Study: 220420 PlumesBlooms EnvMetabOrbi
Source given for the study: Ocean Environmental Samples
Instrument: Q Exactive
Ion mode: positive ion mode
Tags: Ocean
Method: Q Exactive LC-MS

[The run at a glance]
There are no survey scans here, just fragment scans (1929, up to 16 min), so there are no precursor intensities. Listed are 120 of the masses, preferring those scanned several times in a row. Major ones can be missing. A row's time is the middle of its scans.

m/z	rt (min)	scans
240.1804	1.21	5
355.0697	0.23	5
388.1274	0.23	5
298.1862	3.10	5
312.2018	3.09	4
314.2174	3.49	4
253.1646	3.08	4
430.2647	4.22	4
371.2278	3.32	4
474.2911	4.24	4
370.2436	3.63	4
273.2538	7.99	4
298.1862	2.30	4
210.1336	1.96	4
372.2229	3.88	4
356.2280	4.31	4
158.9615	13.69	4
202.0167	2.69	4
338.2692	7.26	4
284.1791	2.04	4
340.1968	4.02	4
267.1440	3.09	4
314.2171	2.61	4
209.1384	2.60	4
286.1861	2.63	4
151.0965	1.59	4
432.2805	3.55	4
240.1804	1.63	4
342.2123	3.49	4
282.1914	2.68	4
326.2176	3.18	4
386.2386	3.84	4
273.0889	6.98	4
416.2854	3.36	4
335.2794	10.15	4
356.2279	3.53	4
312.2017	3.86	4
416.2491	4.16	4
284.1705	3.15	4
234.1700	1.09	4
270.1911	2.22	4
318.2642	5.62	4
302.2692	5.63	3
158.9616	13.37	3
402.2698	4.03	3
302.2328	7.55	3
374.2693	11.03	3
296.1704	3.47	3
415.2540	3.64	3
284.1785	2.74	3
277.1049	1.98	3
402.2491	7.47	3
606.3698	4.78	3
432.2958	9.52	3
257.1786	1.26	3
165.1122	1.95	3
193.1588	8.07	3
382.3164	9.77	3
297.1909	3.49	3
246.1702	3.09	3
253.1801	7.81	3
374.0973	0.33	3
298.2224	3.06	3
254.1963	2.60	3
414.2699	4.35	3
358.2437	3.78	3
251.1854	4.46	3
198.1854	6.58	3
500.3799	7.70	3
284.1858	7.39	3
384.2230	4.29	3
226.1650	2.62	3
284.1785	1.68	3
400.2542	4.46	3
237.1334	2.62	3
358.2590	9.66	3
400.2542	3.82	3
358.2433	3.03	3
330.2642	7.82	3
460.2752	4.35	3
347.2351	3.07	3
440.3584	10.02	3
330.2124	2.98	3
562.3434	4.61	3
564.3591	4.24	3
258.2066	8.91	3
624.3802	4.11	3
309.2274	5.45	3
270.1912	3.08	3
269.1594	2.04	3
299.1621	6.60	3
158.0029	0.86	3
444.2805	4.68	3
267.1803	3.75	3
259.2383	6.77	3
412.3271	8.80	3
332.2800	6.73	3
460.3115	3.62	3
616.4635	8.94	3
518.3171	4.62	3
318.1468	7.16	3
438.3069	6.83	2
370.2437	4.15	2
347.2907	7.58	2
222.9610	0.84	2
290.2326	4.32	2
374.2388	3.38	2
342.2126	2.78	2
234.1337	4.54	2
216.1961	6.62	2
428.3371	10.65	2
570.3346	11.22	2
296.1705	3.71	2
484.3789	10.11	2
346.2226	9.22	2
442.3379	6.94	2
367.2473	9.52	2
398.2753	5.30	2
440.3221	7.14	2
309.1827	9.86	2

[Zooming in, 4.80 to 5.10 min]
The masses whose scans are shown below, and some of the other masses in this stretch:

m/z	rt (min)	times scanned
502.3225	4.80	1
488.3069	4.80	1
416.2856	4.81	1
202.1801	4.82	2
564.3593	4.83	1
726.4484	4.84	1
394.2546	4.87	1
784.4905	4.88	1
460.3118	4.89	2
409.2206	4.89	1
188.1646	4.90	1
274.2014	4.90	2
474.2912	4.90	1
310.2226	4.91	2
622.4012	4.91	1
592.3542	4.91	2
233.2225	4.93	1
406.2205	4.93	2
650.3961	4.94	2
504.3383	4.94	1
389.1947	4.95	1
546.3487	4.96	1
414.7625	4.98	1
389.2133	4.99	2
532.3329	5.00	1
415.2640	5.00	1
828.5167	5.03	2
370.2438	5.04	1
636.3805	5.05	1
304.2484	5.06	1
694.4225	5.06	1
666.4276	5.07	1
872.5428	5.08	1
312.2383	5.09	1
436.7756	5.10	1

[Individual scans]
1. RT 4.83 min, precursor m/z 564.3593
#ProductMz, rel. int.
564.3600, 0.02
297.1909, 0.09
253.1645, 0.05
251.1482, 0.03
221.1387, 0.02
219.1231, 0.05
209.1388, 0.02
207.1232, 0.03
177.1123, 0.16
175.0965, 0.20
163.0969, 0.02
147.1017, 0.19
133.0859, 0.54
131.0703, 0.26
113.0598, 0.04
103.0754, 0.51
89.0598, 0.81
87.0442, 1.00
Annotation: [M+NH4]+ of C24H50O13, probably dodecaethylene glycol, OCCOCCOCCOCCOCCOCCOCCOCCOCCOCCOCCOCCO. Estimated probability 0.82. Likely class: Organooxygen compounds.
Chance of each structure for C24H50O13 [M+NH4]+:
- dodecaethylene glycol, OCCOCCOCCOCCOCCOCCOCCOCCOCCOCCOCCOCCO 0.82
- not listed 0.18
Peak assignments:
- m/z 564.3600 C24H54NO13+ (precursor)
- m/z 297.1909 C13H29O7+ from *COCCOCCOCCOCCOCCOCCO
- m/z 253.1645 C11H25O6+ from *COCCOCCOCCOCCOCCO
- m/z 219.1231 C10H19O5+
- m/z 177.1123 C8H17O4+ from *CCOCCOCCOCCO
- m/z 175.0965 C8H15O4+
- m/z 147.1017 C7H15O3+
- m/z 131.0703 C6H11O3+
- m/z 103.0754 C5H11O2+
- m/z 89.0598 C4H9O2+ from *CCOCCO
- m/z 87.0442 C4H7O2+

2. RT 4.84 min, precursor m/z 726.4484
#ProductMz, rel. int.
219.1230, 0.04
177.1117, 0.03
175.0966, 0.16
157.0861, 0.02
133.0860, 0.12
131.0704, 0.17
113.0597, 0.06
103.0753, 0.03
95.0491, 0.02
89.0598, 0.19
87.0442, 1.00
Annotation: Best ion formula, uncertain: C31H68NO17+. Estimated probability 0.71.
Peak assignments:
- m/z 219.1230 C10H19O5+
- m/z 175.0966 C8H15O4+
- m/z 131.0704 C6H11O3+
- m/z 113.0597 C6H9O2+
- m/z 89.0598 C4H9O2+
- m/z 87.0442 C4H7O2+

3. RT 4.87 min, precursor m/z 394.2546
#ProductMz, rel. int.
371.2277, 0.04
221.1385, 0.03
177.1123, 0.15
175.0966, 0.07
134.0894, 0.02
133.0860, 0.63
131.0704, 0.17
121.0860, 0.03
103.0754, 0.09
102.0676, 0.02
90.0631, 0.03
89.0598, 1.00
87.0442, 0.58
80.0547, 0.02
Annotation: Ranked ion formulas (unconfirmed): C17H36N3O7+ 0.33. Small ions: 131.0704 C6H11O3+, 103.0754 C5H11O2+, 89.0598 C4H9O2+, 87.0442 C4H7O2+. Commonly read as 89.0598 (polyethylene glycol unit), though other structures fit.

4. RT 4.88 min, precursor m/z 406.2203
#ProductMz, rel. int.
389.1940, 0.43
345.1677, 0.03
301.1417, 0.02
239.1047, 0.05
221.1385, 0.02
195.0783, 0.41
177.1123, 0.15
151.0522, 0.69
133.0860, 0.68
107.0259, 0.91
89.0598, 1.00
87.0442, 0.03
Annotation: Tentatively OCCOCCOCCOCCOCCOCCOCCOCCCl (C16H33ClO8, [M+NH4]+). Estimated probability 0.68. Likely class: Organooxygen compounds.
Chance of each structure for C16H33ClO8 [M+NH4]+:
- OCCOCCOCCOCCOCCOCCOCCOCCCl 0.68
- not listed 0.32
Peak assignments:
- m/z 389.1940 C16H34ClO8+
- m/z 195.0783 C8H16ClO3+
- m/z 177.1123 C8H17O4+
- m/z 151.0522 C6H12ClO2+
- m/z 107.0259 C4H8ClO+
- m/z 89.0598 C4H9O2+

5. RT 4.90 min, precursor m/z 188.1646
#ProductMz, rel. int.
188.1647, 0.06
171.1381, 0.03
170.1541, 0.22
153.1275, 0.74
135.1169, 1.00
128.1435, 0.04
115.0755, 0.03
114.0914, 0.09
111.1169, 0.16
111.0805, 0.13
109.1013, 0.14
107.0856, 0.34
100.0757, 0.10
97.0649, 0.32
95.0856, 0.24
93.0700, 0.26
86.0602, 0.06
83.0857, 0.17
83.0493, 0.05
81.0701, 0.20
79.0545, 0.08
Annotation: The ion is C10H22NO2+. Estimated probability 1.00.
Peak assignments:
- m/z 188.1647 C10H22NO2+ (precursor)
- m/z 170.1541 C10H20NO+
- m/z 153.1275 C10H17O+
- m/z 135.1169 C10H15+
- m/z 128.1435 C8H18N+
- m/z 114.0914 C6H12NO+
- m/z 111.1169 C8H15+
- m/z 111.0805 C7H11O+
- m/z 109.1013 C8H13+
- m/z 107.0856 C8H11+
- m/z 100.0757 C5H10NO+
- m/z 97.0649 C6H9O+
- m/z 95.0856 C7H11+
- m/z 93.0700 C7H9+
- m/z 86.0602 C4H8NO+
- m/z 83.0857 C6H11+
- m/z 83.0493 C5H7O+
- m/z 81.0701 C6H9+
- m/z 79.0545 C6H7+

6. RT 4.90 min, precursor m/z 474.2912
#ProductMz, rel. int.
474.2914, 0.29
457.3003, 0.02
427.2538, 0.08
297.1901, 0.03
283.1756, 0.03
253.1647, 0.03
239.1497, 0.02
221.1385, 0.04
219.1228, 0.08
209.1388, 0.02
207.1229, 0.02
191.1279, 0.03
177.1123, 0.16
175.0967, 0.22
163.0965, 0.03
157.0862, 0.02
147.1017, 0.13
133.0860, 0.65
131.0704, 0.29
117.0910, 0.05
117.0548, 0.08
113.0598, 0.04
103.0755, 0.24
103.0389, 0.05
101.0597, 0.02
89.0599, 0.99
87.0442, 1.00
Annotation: C20H44NO11+; most likely C20H40O11 as [M+NH4]+. No structure assigned. Estimated probability 0.86.
Chance of each structure for C20H40O11 [M+NH4]+:
- O=C(O)CCCOCCOCCOCCOCCOCCOCCOCCOCCO (in silico) 0.07
- COC(=O)CCOCCOCCOCCOCCOCCOCCOCCOCCO 0.06
- not listed 0.87
Peak assignments:
- m/z 474.2914 C20H44NO11+ (precursor)
- m/z 427.2538 C19H39O10+
- m/z 219.1228 C10H19O5+
- m/z 177.1123 C8H17O4+
- m/z 175.0967 C8H15O4+
- m/z 147.1017 C7H15O3+
- m/z 131.0704 C6H11O3+
- m/z 117.0910 C6H13O2+
- m/z 117.0548 C5H9O3+
- m/z 103.0755 C5H11O2+
- m/z 103.0389 C4H7O3+
- m/z 89.0599 C4H9O2+
- m/z 87.0442 C4H7O2+

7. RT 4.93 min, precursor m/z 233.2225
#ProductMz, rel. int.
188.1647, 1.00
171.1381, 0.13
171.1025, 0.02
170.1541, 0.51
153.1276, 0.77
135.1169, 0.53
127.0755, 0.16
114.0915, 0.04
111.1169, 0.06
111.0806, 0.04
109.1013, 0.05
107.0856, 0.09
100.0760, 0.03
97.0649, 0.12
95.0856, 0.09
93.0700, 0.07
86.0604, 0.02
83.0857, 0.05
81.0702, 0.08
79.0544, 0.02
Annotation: Best ion formula, uncertain: C12H29N2O2+. Another ion of the same compound would help confirm this. Estimated probability 0.81.
Peak assignments:
- m/z 188.1647 C10H22NO2+
- m/z 170.1541 C10H20NO+
- m/z 127.0755 C7H11O2+
- m/z 111.1169 C8H15+
- m/z 109.1013 C8H13+
- m/z 107.0856 C8H11+
- m/z 97.0649 C6H9O+
- m/z 95.0856 C7H11+
- m/z 93.0700 C7H9+
- m/z 83.0857 C6H11+
- m/z 81.0702 C6H9+

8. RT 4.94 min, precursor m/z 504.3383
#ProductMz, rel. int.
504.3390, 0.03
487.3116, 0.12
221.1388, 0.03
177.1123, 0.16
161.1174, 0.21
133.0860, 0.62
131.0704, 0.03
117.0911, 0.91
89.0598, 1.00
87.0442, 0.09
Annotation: Tentatively CCOCCOCCOCCOCCOCCOCCOCCOCCOCCOCCO (C22H46O11, [M+NH4]+). Estimated probability 0.60. Likely class: Organooxygen compounds.
Chance of each structure for C22H46O11 [M+NH4]+:
- CCOCCOCCOCCOCCOCCOCCOCCOCCOCCOCCO 0.60
- not listed 0.40
Peak assignments:
- m/z 504.3390 C22H50NO11+ (precursor)
- m/z 487.3116 C22H47O11+
- m/z 177.1123 C8H17O4+
- m/z 161.1174 C8H17O3+
- m/z 117.0911 C6H13O2+
- m/z 89.0598 C4H9O2+
- m/z 87.0442 C4H7O2+

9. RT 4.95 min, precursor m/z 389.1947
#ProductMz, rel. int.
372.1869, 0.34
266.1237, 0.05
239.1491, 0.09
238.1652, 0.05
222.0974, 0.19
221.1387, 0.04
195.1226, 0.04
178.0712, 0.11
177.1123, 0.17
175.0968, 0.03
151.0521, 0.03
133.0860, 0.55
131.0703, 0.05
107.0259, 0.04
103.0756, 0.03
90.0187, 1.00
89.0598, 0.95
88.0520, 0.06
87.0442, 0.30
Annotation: Elutes with scan 4, and the two masses fit one molecule, C16H33ClO8, as [M+NH4]+ there and [M+H]+ here. Without that clue: Small ions: 89.0598 C4H9O2+, 87.0442 C4H7O2+. Commonly read as 89.0598 (polyethylene glycol unit), though other structures fit.

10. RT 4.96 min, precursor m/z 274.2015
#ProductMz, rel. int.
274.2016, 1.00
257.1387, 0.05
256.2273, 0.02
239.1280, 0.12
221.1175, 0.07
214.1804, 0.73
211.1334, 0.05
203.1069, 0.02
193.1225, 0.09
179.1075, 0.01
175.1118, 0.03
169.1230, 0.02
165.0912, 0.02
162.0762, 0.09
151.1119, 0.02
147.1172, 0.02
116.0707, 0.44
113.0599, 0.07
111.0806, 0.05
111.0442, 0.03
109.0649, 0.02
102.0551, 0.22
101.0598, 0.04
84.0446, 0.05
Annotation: C14H28NO4+; most likely C14H27NO4 as [M+H]+. No structure assigned. Estimated probability 0.94. Likely class: Carboxylic acids and derivatives.
Chance of each structure for C14H27NO4 [M+H]+:
- 3-[2-carboxyethyl(octyl)amino]propanoic acid, CCCCCCCCN(CCC(=O)O)CCC(=O)O 0.36
- 3-[2-carboxyethyl(2-ethylhexyl)amino]propanoic acid, CCCCC(CC)CN(CCC(=O)O)CCC(=O)O 0.18
- not listed 0.46
Peak assignments:
- m/z 274.2016 C14H28NO4+ (precursor)
- m/z 214.1804 C12H24NO2+
- m/z 211.1334 C12H19O3+
- m/z 193.1225 C12H17O2+
- m/z 162.0762 C6H12NO4+
- m/z 116.0707 C5H10NO2+
- m/z 113.0599 C6H9O2+
- m/z 111.0806 C7H11O+
- m/z 111.0442 C6H7O2+
- m/z 102.0551 C4H8NO2+
- m/z 101.0598 C5H9O2+
- m/z 84.0446 C4H6NO+

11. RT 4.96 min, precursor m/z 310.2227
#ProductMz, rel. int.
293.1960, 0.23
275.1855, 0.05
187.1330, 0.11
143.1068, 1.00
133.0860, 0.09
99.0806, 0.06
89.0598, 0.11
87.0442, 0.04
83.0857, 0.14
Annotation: Formula only (level 4): C14H28O6, [M+NH4]+.
Peak assignments:
- m/z 293.1960 C14H29O6+
- m/z 275.1855 C14H27O5+
- m/z 143.1068 C8H15O2+
- m/z 99.0806 C6H11O+
- m/z 89.0598 C4H9O2+
- m/z 83.0857 C6H11+

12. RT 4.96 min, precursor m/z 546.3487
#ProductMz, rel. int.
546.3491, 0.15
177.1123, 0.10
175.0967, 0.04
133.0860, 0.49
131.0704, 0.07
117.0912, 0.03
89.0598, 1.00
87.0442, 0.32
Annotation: C24H52NO12+; most likely C24H48O12 as [M+NH4]+. No structure assigned. Estimated probability 0.88. Likely class: Organooxygen compounds.
Chance of each structure:
- C=COCCOCCOCCOCCOCCOCCOCCOCCOCCOCCOCCO as [M+NH4]+ 0.32
- C1COCCOCCOCCOCCOCCOCCOCCOCCOCCOCCOCCO1 as [M+NH4]+ 0.07
- NCCOCCOCCOCCOCCOCCOCCOCCOCCOCCOCCOCCO as [M+H]+ 0.05
- C=CCOCC(O)COCCOCCOCCOCCOCCOCCOCCOCCOCCO as [M+NH4]+ (in silico) 0.03
- not listed 0.53
Peak assignments:
- m/z 546.3491 C24H52NO12+ (precursor)
- m/z 177.1123 C8H17O4+
- m/z 175.0967 C8H15O4+
- m/z 131.0704 C6H11O3+
- m/z 89.0598 C4H9O2+
- m/z 87.0442 C4H7O2+

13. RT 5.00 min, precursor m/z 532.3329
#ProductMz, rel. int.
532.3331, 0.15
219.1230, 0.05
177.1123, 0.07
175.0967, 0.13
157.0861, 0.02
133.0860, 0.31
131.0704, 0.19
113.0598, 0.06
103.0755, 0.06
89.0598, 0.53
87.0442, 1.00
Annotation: C23H50NO12+; most likely C23H46O12 as [M+NH4]+. No structure assigned. Estimated probability 0.97.
Chance of each structure for C23H46O12 [M+NH4]+:
- CCOC(=O)CCOCCOCCOCCOCCOCCOCCOCCOCCOCCO 0.13
- OCCOCCOCCOCCOCCOCCOCCOCCOCCOCCOCC1CO1 0.09
- COCCOCCOCCOCCOCCOCCOCCOCCOCCOCCC(=O)OC 0.04
- not listed 0.74
Peak assignments:
- m/z 532.3331 C23H50NO12+ (precursor)
- m/z 219.1230 C10H19O5+
- m/z 177.1123 C8H17O4+
- m/z 175.0967 C8H15O4+
- m/z 131.0704 C6H11O3+
- m/z 113.0598 C6H9O2+
- m/z 103.0755 C5H11O2+
- m/z 89.0598 C4H9O2+
- m/z 87.0442 C4H7O2+

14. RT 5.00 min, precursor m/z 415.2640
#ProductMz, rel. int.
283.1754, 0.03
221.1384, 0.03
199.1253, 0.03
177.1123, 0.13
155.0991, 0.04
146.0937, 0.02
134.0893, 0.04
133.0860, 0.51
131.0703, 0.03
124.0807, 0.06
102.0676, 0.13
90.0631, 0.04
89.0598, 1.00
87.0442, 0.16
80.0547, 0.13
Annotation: Small ions: 89.0598 C4H9O2+, 87.0442 C4H7O2+. Commonly read as 89.0598 (polyethylene glycol unit), though other structures fit.

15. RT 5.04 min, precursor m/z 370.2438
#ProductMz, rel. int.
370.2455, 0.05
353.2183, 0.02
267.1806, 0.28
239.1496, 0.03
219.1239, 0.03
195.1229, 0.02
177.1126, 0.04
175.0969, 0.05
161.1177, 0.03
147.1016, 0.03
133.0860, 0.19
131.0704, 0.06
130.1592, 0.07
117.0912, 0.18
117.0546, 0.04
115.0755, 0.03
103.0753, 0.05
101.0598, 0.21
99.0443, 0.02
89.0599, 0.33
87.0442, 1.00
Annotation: The ion is C16H36NO8+. Estimated probability 0.93.
Peak assignments:
- m/z 370.2455 C16H36NO8+ (precursor)
- m/z 267.1806 C12H27O6+
- m/z 175.0969 C8H15O4+
- m/z 131.0704 C6H11O3+
- m/z 117.0912 C6H13O2+
- m/z 117.0546 C5H9O3+
- m/z 103.0753 C5H11O2+
- m/z 101.0598 C5H9O2+
- m/z 89.0599 C4H9O2+
- m/z 87.0442 C4H7O2+

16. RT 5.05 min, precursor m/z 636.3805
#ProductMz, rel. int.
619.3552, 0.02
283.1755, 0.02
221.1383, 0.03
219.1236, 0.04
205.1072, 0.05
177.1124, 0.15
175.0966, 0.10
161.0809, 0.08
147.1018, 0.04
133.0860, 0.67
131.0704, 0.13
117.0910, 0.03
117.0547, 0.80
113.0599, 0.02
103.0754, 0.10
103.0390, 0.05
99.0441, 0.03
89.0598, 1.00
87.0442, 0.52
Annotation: C27H58NO15+; most likely C27H54O15 as [M+NH4]+. No structure assigned. Estimated probability 0.96.
Chance of each structure for C27H54O15 [M+NH4]+:
- O=C(O)CCOCCOCCOCCOCCOCCOCCOCCOCCOCCOCCOCCOCCO 0.13
- COC(=O)COCCOCCOCCOCCOCCOCCOCCOCCOCCOCCOCCOCCO 0.13
- not listed 0.74
Peak assignments:
- m/z 205.1072 C9H17O5+
- m/z 177.1124 C8H17O4+
- m/z 175.0966 C8H15O4+
- m/z 161.0809 C7H13O4+
- m/z 147.1018 C7H15O3+
- m/z 131.0704 C6H11O3+
- m/z 117.0547 C5H9O3+
- m/z 103.0754 C5H11O2+
- m/z 103.0390 C4H7O3+
- m/z 89.0598 C4H9O2+
- m/z 87.0442 C4H7O2+

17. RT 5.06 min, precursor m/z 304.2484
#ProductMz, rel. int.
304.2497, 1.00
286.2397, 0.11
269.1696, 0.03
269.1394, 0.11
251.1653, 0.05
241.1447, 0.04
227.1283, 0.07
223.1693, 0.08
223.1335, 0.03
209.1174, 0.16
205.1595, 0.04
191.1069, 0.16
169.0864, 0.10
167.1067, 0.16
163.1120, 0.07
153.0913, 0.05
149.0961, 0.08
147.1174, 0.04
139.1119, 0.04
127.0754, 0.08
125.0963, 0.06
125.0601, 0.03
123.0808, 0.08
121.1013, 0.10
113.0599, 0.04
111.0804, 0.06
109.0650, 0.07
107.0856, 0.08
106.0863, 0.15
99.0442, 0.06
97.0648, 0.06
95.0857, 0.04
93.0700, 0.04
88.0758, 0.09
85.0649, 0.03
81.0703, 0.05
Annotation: Small ions: 106.0863 C4H12NO2+, 99.0442 C5H7O2+, 97.0648 C6H9O+, 95.0857 C7H11+, 93.0700 C7H9+, 88.0758 C4H10NO+, 85.0649 C5H9O+, 81.0703 C6H9+.

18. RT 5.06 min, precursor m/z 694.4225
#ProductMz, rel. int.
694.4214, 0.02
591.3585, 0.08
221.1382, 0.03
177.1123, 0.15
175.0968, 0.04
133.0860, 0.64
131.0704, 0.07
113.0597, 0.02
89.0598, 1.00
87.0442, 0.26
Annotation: Best ion formula, uncertain: C30H64NO16+. Estimated probability 0.57.
Chance of each structure for C30H60O16 [M+NH4]+:
- OCCOCCOCCOCCOCCOCCOCCOC=COCCOCCOCCOCCOCCOCCOCCO (in silico) 0.12
- not listed 0.88
Peak assignments:
- m/z 694.4214 C30H64NO16+ (precursor)
- m/z 591.3585 C26H55O14+
- m/z 177.1123 C8H17O4+
- m/z 131.0704 C6H11O3+
- m/z 89.0598 C4H9O2+
- m/z 87.0442 C4H7O2+

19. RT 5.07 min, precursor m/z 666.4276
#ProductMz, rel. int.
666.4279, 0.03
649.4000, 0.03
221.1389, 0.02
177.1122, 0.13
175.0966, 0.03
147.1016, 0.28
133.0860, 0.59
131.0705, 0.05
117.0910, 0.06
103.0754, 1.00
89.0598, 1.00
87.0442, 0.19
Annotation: [M+NH4]+ of C29H60O15, probably COCCOCCOCCOCCOCCOCCOCCOCCOCCOCCOCCOCCOCCOCCO. Estimated probability 0.72. Likely class: Organooxygen compounds.
Chance of each structure for C29H60O15 [M+NH4]+:
- COCCOCCOCCOCCOCCOCCOCCOCCOCCOCCOCCOCCOCCOCCO 0.72
- not listed 0.28
Peak assignments:
- m/z 666.4279 C29H64NO15+ (precursor)
- m/z 177.1122 C8H17O4+
- m/z 147.1016 C7H15O3+ from *CCOCCOCCOC
- m/z 131.0705 C6H11O3+
- m/z 117.0910 C6H13O2+
- m/z 103.0754 C5H11O2+ from *CCOCCOC
- m/z 89.0598 C4H9O2+
- m/z 87.0442 C4H7O2+

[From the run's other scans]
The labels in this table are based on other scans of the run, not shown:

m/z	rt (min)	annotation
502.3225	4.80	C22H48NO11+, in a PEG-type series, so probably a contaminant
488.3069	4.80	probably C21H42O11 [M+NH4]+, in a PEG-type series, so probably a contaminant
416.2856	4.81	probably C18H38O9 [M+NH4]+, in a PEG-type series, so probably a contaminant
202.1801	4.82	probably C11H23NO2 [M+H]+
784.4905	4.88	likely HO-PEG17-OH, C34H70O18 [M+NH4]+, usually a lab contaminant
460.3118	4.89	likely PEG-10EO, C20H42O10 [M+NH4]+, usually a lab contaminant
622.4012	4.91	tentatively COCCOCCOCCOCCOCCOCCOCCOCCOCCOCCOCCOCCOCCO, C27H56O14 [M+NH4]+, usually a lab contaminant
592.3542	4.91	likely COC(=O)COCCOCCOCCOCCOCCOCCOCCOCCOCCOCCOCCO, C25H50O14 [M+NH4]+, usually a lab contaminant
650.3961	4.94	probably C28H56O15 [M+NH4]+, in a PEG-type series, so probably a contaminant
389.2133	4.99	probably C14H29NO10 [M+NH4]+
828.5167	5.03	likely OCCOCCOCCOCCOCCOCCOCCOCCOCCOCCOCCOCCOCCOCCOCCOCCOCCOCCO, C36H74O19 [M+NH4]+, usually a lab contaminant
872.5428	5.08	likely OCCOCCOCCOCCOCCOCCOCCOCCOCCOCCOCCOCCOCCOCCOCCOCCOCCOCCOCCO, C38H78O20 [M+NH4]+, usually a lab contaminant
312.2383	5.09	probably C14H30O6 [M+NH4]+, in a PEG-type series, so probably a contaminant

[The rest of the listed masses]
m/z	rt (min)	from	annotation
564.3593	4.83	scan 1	likely dodecaethylene glycol, C24H50O13 [M+NH4]+, usually a lab contaminant
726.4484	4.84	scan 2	tentatively C31H68NO17+, in a PEG-type series, so probably a contaminant
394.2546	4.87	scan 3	unassigned
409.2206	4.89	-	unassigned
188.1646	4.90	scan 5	C10H22NO2+
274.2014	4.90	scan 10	probably C14H27NO4 [M+H]+
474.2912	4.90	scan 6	probably C20H40O11 [M+NH4]+, in a PEG-type series, so probably a contaminant
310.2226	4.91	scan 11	probably C14H28O6 [M+NH4]+
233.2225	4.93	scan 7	tentatively C12H29N2O2+
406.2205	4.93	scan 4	tentatively OCCOCCOCCOCCOCCOCCOCCOCCCl, C16H33ClO8 [M+NH4]+, usually a lab contaminant
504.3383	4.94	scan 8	tentatively CCOCCOCCOCCOCCOCCOCCOCCOCCOCCOCCO, C22H46O11 [M+NH4]+, usually a lab contaminant
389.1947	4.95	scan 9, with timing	probably [M+H]+ of the molecule that gives 406.2205 (tentatively OCCOCCOCCOCCOCCOCCOCCOCCCl), usually a lab contaminant
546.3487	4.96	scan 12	probably C24H48O12 [M+NH4]+, in a PEG-type series, so probably a contaminant
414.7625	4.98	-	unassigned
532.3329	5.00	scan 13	probably C23H46O12 [M+NH4]+, in a PEG-type series, so probably a contaminant
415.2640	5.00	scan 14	unassigned
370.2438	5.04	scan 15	C16H36NO8+
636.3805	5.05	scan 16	probably C27H54O15 [M+NH4]+, in a PEG-type series, so probably a contaminant
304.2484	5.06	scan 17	unassigned
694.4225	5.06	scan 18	tentatively C30H64NO16+, in a PEG-type series, so probably a contaminant
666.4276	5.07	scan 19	likely COCCOCCOCCOCCOCCOCCOCCOCCOCCOCCOCCOCCOCCOCCO, C29H60O15 [M+NH4]+, usually a lab contaminant
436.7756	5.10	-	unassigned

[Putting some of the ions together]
- At 4.93 min, 2 masses probably come from one molecule, tentatively OCCOCCOCCOCCOCCOCCOCCOCCCl (C16H33ClO8), usually a lab contaminant: 406.2205 [M+NH4]+ and 389.1947 [M+H]+.